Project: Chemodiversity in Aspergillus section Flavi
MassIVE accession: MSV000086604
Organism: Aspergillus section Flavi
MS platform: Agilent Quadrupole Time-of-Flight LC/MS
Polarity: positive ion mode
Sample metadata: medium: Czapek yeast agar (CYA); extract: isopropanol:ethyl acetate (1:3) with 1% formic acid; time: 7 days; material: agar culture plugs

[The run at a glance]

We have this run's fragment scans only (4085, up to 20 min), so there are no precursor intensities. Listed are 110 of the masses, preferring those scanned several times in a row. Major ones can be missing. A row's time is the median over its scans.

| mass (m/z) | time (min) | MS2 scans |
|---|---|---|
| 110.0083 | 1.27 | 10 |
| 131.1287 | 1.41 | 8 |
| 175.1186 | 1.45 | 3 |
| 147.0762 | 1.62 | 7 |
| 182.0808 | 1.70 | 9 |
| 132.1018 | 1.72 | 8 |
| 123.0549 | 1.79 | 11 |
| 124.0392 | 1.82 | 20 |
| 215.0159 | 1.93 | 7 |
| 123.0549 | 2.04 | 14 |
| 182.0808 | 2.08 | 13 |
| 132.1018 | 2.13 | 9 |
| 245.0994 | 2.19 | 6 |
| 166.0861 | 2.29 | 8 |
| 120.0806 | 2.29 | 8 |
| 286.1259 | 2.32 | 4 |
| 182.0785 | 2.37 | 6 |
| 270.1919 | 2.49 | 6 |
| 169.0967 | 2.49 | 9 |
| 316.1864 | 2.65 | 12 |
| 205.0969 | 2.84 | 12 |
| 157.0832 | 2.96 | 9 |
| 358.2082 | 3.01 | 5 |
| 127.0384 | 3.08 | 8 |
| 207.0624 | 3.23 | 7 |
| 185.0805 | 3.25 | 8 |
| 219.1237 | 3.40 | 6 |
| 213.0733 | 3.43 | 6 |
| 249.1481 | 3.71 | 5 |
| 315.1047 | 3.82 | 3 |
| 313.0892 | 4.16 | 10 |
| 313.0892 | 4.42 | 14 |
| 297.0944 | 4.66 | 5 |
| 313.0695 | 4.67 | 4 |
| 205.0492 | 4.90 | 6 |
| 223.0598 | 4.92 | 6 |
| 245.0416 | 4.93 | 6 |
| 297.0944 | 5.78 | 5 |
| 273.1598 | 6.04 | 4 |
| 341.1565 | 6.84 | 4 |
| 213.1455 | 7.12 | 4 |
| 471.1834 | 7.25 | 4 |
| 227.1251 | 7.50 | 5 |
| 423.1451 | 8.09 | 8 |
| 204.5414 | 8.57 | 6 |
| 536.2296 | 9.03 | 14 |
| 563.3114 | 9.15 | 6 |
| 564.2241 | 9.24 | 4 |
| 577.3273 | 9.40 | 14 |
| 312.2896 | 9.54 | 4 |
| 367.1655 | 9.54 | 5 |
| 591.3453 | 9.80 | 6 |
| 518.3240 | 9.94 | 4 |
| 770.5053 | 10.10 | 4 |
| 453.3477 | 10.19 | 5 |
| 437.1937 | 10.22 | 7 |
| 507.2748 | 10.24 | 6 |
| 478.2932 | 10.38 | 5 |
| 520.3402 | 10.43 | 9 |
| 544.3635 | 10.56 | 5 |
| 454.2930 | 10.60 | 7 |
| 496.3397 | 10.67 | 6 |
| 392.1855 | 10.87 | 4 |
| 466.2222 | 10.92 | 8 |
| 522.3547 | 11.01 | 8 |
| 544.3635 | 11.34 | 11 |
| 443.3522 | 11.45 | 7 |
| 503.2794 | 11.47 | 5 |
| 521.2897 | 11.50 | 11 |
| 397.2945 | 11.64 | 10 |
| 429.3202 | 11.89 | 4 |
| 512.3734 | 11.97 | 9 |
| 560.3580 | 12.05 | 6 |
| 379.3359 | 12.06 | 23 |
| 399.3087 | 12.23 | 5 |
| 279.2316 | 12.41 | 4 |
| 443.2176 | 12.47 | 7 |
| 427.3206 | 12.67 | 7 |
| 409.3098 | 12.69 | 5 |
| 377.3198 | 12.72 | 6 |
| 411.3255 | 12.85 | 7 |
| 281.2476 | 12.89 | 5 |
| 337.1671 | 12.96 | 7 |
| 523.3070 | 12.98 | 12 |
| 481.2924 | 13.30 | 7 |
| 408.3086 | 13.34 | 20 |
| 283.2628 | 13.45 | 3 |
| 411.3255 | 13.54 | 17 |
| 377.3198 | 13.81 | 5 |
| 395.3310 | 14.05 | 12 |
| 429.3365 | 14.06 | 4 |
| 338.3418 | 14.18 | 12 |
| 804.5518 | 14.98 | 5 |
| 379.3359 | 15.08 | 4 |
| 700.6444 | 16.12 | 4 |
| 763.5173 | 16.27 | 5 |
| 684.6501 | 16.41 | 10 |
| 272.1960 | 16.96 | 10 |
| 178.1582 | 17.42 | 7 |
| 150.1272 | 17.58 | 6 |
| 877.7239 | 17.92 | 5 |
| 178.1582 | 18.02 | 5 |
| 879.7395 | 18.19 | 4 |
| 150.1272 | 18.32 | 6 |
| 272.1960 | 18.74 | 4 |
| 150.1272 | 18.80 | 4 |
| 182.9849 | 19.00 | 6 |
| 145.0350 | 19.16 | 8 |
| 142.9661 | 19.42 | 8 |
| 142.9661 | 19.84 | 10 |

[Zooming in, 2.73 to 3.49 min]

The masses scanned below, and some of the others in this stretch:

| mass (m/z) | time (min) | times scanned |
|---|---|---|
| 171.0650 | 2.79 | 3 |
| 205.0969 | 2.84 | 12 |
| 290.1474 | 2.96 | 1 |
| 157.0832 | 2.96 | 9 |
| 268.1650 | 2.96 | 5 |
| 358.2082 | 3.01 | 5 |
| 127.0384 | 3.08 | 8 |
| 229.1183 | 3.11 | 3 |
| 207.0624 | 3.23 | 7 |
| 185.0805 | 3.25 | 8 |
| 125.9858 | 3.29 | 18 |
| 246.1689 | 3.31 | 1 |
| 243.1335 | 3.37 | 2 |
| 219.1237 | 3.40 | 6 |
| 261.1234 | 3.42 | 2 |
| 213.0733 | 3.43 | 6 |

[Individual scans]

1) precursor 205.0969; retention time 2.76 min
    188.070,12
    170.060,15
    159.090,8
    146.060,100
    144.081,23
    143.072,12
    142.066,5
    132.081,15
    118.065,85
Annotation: [M+H]+ of Tryptophan (C11H12N2O2); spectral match. NC(Cc1c[nH]c2ccccc12)C(=O)O.
Assigned peaks: 118.065 C8H8N+ | 132.081 C9H10N+ | 142.066 C10H8N+ | 143.072 C10H9N+• | 144.081 C10H10N+ | 146.060 C9H8NO+ | 170.060 C11H8NO+ | 188.070 C11H10NO2+

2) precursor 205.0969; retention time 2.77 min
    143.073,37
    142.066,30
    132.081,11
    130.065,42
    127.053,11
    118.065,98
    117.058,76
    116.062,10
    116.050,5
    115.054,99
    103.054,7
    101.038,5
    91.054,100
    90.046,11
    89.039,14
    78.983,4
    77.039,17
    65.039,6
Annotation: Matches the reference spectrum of Tryptophan. Formula C11H12N2O2, ion [M+H]+, structure c1[nH]c2ccccc2c1CC(N)C(=O)O.
Assigned peaks: 65.039 C5H5+ | 77.039 C6H5+ phenyl | 89.039 C7H5+ | 90.046 C7H6+• | 91.054 C7H7+ | 101.038 C8H5+ | 103.054 C8H7+ | 115.054 C9H7+ | 116.062 C9H8+• | 117.058 C8H7N+• | 118.065 C8H8N+ | 127.053 C10H7+ | 130.065 C9H8N+ indolylmethyl (quinolinium) | 132.081 C9H10N+ | 142.066 C10H8N+ | 143.073 C10H9N+•

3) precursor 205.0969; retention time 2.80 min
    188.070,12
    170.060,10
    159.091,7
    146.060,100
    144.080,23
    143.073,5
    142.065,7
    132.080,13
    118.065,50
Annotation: Level 2: Tryptophan | C11H12N2O2 | [M+H]+ | NC(Cc1c[nH]c2ccccc12)C(=O)O.
Assigned peaks: 118.065 C8H8N+ | 132.080 C9H10N+ | 142.065 C10H8N+ | 144.080 C10H10N+ | 146.060 C9H8NO+ | 159.091 C10H11N2+ tryptophan immonium | 170.060 C11H8NO+ | 188.070 C11H10NO2+

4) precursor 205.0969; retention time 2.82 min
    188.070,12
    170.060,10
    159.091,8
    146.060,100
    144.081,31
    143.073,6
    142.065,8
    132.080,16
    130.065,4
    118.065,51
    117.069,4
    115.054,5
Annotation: Neutral formula C11H12N2O2 ([M+H]+); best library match Tryptophan, SMILES NC(Cc1c[nH]c2ccccc12)C(=O)O.
Assigned peaks: 115.054 C9H7+ | 117.069 C9H9+ | 118.065 C8H8N+ | 130.065 C9H8N+ indolylmethyl (quinolinium) | 132.080 C9H10N+ | 142.065 C10H8N+ | 144.081 C10H10N+ | 146.060 C9H8NO+ | 159.091 C10H11N2+ tryptophan immonium | 170.060 C11H8NO+ | 188.070 C11H10NO2+

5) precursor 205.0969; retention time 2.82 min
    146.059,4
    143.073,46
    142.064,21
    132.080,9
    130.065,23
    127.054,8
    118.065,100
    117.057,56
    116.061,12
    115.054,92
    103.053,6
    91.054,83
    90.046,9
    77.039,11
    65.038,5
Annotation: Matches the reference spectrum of Tryptophan. Formula C11H12N2O2, ion [M+H]+, structure c12ccccc1c(CC(N)C(=O)O)c[nH]2.
Assigned peaks: 65.038 C5H5+ | 77.039 C6H5+ phenyl | 91.054 C7H7+ | 103.053 C8H7+ | 115.054 C9H7+ | 116.061 C9H8+• | 117.057 C8H7N+• | 118.065 C8H8N+ | 127.054 C10H7+ | 130.065 C9H8N+ indolylmethyl (quinolinium) | 132.080 C9H10N+ | 142.064 C10H8N+ | 143.073 C10H9N+• | 146.059 C9H8NO+

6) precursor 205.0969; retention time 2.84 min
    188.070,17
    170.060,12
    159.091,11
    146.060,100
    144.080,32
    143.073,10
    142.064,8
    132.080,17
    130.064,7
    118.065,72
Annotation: Putatively Tryptophan (C11H12N2O2, [M+H]+): NC(Cc1c[nH]c2ccccc12)C(=O)O.
Assigned peaks: 118.065 C8H8N+ | 130.064 C9H8N+ indolylmethyl (quinolinium) | 132.080 C9H10N+ | 142.064 C10H8N+ | 144.080 C10H10N+ | 146.060 C9H8NO+ | 159.091 C10H11N2+ tryptophan immonium | 170.060 C11H8NO+ | 188.070 C11H10NO2+

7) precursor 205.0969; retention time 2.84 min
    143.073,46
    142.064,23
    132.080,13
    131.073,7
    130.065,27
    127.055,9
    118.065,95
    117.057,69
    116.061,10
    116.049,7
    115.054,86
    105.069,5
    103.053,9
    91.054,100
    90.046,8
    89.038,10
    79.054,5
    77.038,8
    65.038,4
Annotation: C11H12N2O2, seen as [M+H]+. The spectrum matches Tryptophan, NC(Cc1c[nH]c2ccccc12)C(=O)O (MSI level 2).
Assigned peaks: 65.038 C5H5+ | 77.038 C6H5+ phenyl | 79.054 C6H7+ | 89.038 C7H5+ | 91.054 C7H7+ | 103.053 C8H7+ | 115.054 C9H7+ | 117.057 C8H7N+• | 118.065 C8H8N+ | 127.055 C10H7+ | 130.065 C9H8N+ indolylmethyl (quinolinium) | 132.080 C9H10N+ | 142.064 C10H8N+ | 143.073 C10H9N+•

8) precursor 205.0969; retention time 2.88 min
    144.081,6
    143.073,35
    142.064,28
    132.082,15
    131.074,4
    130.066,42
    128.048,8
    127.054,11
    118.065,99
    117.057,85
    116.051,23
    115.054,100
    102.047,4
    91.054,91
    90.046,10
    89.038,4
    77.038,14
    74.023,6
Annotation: Ion C11H13N2O2+, likely [M+H]+ of C11H12N2O2; structure open. (p = 0.96).
Assigned peaks: 74.023 C2H4NO2+ | 77.038 C6H5+ | 89.038 C7H5+ | 90.046 C7H6+• | 91.054 C7H7+ | 115.054 C9H7+ | 117.057 C8H7N+• | 118.065 C8H8N+ | 127.054 C10H7+ | 130.066 C9H8N+ | 142.064 C10H8N+ | 143.073 C10H9N+• | 144.081 C10H10N+

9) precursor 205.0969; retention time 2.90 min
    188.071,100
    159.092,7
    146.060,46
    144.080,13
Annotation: C11H12N2O2, seen as [M+H]+. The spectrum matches Tryptophan, NC(Cc1c[nH]c2ccccc12)C(=O)O (MSI level 2). Alternative with the same formula: O=C(O)CNCc1c[nH]c2ccccc12.
Assigned peaks: 144.080 C10H10N+ | 146.060 C9H8NO+ | 159.092 C10H11N2+ | 188.071 C11H10NO2+

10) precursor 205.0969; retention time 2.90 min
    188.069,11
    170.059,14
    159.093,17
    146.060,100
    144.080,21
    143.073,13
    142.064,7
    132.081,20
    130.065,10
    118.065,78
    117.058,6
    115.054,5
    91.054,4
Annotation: Putatively Tryptophan (C11H12N2O2, [M+H]+): NC(Cc1c[nH]c2ccccc12)C(=O)O.
Assigned peaks: 91.054 C7H7+ | 115.054 C9H7+ | 118.065 C8H8N+ | 130.065 C9H8N+ indolylmethyl (quinolinium) | 132.081 C9H10N+ | 142.064 C10H8N+ | 143.073 C10H9N+• | 144.080 C10H10N+ | 146.060 C9H8NO+ | 170.059 C11H8NO+ | 188.069 C11H10NO2+

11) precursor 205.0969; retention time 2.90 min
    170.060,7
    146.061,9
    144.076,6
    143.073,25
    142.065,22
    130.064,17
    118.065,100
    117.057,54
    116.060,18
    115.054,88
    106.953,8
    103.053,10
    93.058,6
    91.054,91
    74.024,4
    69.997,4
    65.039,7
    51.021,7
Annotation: Tryptophan, C11H12N2O2, [M+H]+, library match (level 2). SMILES C(c1c[nH]c2ccccc12)C(N)C(=O)O.
Assigned peaks: 65.039 C5H5+ | 74.024 C2H4NO2+ | 91.054 C7H7+ | 103.053 C8H7+ | 115.054 C9H7+ | 117.057 C8H7N+• | 118.065 C8H8N+ | 130.064 C9H8N+ indolylmethyl (quinolinium) | 142.065 C10H8N+ | 143.073 C10H9N+• | 170.060 C11H8NO+

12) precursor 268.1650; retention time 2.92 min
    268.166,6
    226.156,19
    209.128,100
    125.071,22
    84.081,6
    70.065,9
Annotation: Ion C13H22N3O3+, likely [M+H]+ of C13H21N3O3; structure open. (p = 0.92).
Candidates for C13H21N3O3 [M+H]+, with the chance of each: CC(=O)NCCCCC1NC(=O)C2CCCN2C1=O (in silico): 0.21 | something else: 0.79
Assigned peaks: 70.065 C4H8N+ | 84.081 C5H10N+ | 125.071 C6H9N2O+ | 209.128 C11H17N2O2+ | 268.166 C13H22N3O3+ precursor

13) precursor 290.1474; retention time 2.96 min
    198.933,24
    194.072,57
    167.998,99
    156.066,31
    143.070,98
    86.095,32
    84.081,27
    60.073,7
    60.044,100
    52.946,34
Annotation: Appears at about the same time as scan 12, and the two masses fit one molecule, C13H21N3O3, as [M+H]+ there and [M+Na]+ here. The ion is then C13H21N3NaO3+.
Assigned peaks: 60.044 C2H6NO+ | 84.081 C5H10N+ | 86.095 C5H12N+ | 143.070 C7H11O3+ | 156.066 C7H10NO3+

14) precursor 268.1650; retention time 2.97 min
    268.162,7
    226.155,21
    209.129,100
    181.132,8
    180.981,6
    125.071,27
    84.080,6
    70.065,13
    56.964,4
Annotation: Ion C13H22N3O3+, likely [M+H]+ of C13H21N3O3; structure open. (p = 0.92).
Candidates for C13H21N3O3 [M+H]+, with the chance of each: CC(=O)NCCCCC1NC(=O)C2CCCN2C1=O (in silico): 0.21 | something else: 0.79
Assigned peaks: 70.065 C4H8N+ | 84.080 C5H10N+ | 125.071 C6H9N2O+ | 181.132 C10H17N2O+ | 209.129 C11H17N2O2+ | 226.155 C11H20N3O2+ | 268.162 C13H22N3O3+ precursor

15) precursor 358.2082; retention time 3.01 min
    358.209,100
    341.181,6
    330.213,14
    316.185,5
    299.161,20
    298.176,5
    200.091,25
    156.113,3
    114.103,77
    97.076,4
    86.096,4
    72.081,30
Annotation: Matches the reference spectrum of 3-[[(2S)-1-(4-carbamimidamidobutylamino)-4-methyl-1-oxopentan-2-yl]carbamoyl]oxirane-2-carboxylic acid. Formula C15H27N5O5, ion [M+H]+, structure CC(C)CC(NC(=O)C1OC1C(=O)O)C(=O)NCCCCN=C(N)N. Stereochemistry is not determined.
Assigned peaks: 72.081 C4H10N+ | 86.096 C5H12N+ | 97.076 C5H9N2+ | 114.103 C5H12N3+ | 200.091 C9H14NO4+ | 298.176 C14H24N3O4+ | 316.185 C14H26N3O5+ | 330.213 C14H28N5O4+ | 341.181 C15H25N4O5+ | 358.209 C15H28N5O5+ precursor

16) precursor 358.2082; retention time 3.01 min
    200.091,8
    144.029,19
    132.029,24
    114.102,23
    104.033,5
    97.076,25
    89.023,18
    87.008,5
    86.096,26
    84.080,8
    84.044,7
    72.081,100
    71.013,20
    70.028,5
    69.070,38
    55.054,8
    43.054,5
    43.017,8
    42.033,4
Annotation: [M+H]+ of 3-[[(2S)-1-(4-carbamimidamidobutylamino)-4-methyl-1-oxopentan-2-yl]carbamoyl]oxirane-2-carboxylic acid (C15H27N5O5); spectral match. N(CCCCN=C(N)N)C(=O)C(CC(C)C)NC(=O)C1OC1C(=O)O A positional isomer or stereoisomer could give the same spectrum.
Assigned peaks: 42.033 C2H4N+ | 43.017 C2H3O+ | 55.054 C4H7+ | 69.070 C5H9+ | 70.028 C3H4NO+ | 71.013 C3H3O2+ | 72.081 C4H10N+ | 84.044 C4H6NO+ | 84.080 C5H10N+ | 86.096 C5H12N+ | 87.008 C3H3O3+ | 89.023 C3H5O3+ | 97.076 C5H9N2+ | 104.033 C3H6NO3+ | 114.102 C5H12N3+ | 132.029 C4H6NO4+ | 144.029 C5H6NO4+ | 200.091 C9H14NO4+

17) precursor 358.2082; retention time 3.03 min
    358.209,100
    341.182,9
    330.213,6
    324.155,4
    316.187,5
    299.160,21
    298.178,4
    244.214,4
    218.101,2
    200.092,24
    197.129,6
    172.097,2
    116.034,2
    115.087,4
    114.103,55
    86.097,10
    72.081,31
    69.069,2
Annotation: Level 3: C15H27N5O5 | [M+H]+ | 3-[[(2S)-1-(4-carbamimidamidobutylamino)-4-methyl-1-oxopentan-2-yl]carbamoyl]oxirane-2-carboxylic acid or isomer | CC(C)CC(NC(=O)C1OC1C(=O)O)C(=O)NCCCCN=C(N)N.
Assigned peaks: 72.081 C4H10N+ | 86.097 C5H12N+ | 114.103 C5H12N3+ | 115.087 C5H11N2O+ | 200.092 C9H14NO4+ | 218.101 C9H16NO5+ | 299.160 C14H23N2O5+ | 316.187 C14H26N3O5+ | 330.213 C14H28N5O4+ | 341.182 C15H25N4O5+ | 358.209 C15H28N5O5+ precursor

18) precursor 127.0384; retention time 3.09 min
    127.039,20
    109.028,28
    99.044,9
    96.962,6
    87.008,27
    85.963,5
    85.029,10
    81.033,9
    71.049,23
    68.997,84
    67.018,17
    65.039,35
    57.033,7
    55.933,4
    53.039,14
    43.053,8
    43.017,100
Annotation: Composition C6H7O3+; not identified further. (p = 0.99).
Assigned peaks: 43.017 C2H3O+ | 43.053 C3H7+ | 53.039 C4H5+ | 57.033 C3H5O+ | 65.039 C5H5+ | 67.018 C4H3O+ | 68.997 C3HO2+ | 71.049 C4H7O+ | 81.033 C5H5O+ | 85.029 C4H5O2+ | 87.008 C3H3O3+ | 99.044 C5H7O2+ | 109.028 C6H5O2+ | 127.039 C6H7O3+ precursor

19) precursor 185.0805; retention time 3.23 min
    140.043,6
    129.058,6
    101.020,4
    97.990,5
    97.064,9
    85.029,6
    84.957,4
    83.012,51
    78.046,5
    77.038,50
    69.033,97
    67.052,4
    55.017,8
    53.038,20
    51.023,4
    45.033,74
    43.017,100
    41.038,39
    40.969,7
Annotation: Ion C9H13O4+, likely [M+H]+ of C9H12O4; structure open. (p = 0.95).
Candidates for C9H12O4 [M+H]+, with the chance of each: 4-hydroxy-6-[(2S)-2-hydroxypropyl]-3-methylpyran-2-one, Cc1c(O)cc(CC(C)O)oc1=O: 0.18 | Pestalotiopyrone B, COc1cc(C(C)O)oc(=O)c1C: 0.03 | something else: 0.79
Assigned peaks: 41.038 C3H5+ | 43.017 C2H3O+ | 45.033 C2H5O+ | 51.023 C4H3+ | 53.038 C4H5+ | 55.017 C3H3O+ | 69.033 C4H5O+ | 77.038 C6H5+ | 83.012 C4H3O2+ | 85.029 C4H5O2+ | 97.064 C6H9O+

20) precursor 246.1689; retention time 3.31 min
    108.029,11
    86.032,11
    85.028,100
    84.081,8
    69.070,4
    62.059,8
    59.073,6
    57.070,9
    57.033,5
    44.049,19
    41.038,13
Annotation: Composition C12H24NO4+; not identified further. (p = 1.00). Class: Fatty Acyls.
Assigned peaks: 41.038 C3H5+ | 44.049 C2H6N+ | 57.033 C3H5O+ | 57.070 C4H9+ | 69.070 C5H9+ | 84.081 C5H10N+ | 85.028 C4H5O2+ | 108.029 C2H6NO4+

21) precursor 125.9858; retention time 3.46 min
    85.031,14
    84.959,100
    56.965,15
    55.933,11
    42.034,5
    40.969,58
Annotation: Reads as inorganic or metal-containing ion. (p = 0.80)

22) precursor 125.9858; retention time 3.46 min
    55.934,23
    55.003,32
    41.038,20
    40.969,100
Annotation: Reads as inorganic or metal-containing ion. (p = 0.65)

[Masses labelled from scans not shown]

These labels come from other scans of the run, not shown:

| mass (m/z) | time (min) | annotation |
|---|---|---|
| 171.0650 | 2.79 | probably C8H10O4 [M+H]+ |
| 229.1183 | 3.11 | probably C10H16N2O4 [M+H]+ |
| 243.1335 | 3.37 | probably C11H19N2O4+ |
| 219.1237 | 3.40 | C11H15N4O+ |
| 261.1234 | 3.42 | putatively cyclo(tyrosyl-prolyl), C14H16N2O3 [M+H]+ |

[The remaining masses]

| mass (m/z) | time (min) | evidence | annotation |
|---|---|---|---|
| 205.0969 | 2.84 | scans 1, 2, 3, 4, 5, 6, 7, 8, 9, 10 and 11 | putatively Tryptophan, C11H12N2O2 [M+H]+ |
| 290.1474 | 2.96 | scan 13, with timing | probably [M+Na]+ of the molecule that gives 268.1650 (C13H21N3O3) |
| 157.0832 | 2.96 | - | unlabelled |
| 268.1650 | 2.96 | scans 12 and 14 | probably C13H21N3O3 [M+H]+ |
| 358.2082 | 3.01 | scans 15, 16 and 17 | putatively 3-[[(2S)-1-(4-carbamimidamidobutylamino)-4-methyl-1-oxopentan-2-yl]carbamoyl]oxirane-2-carboxylic acid or an isomer, C15H27N5O5 [M+H]+, usually a lab contaminant |
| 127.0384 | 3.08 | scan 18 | C6H7O3+ |
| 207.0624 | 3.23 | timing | probably [M+Na]+ of the molecule that gives 185.0805 (C9H12O4) |
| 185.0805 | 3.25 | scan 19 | probably C9H12O4 [M+H]+ |
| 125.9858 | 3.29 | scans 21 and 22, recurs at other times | probably an inorganic or metal-containing ion (perhaps background, or a peak's tail) |
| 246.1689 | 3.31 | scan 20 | C12H24NO4+ |
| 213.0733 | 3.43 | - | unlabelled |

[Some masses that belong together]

- At 2.96 min, 2 masses probably come from one molecule, C13H21N3O3: 268.1650 [M+H]+ and 290.1474 [M+Na]+.
- At 3.25 min, 2 masses probably come from one molecule, C9H12O4: 185.0805 [M+H]+ and 207.0624 [M+Na]+.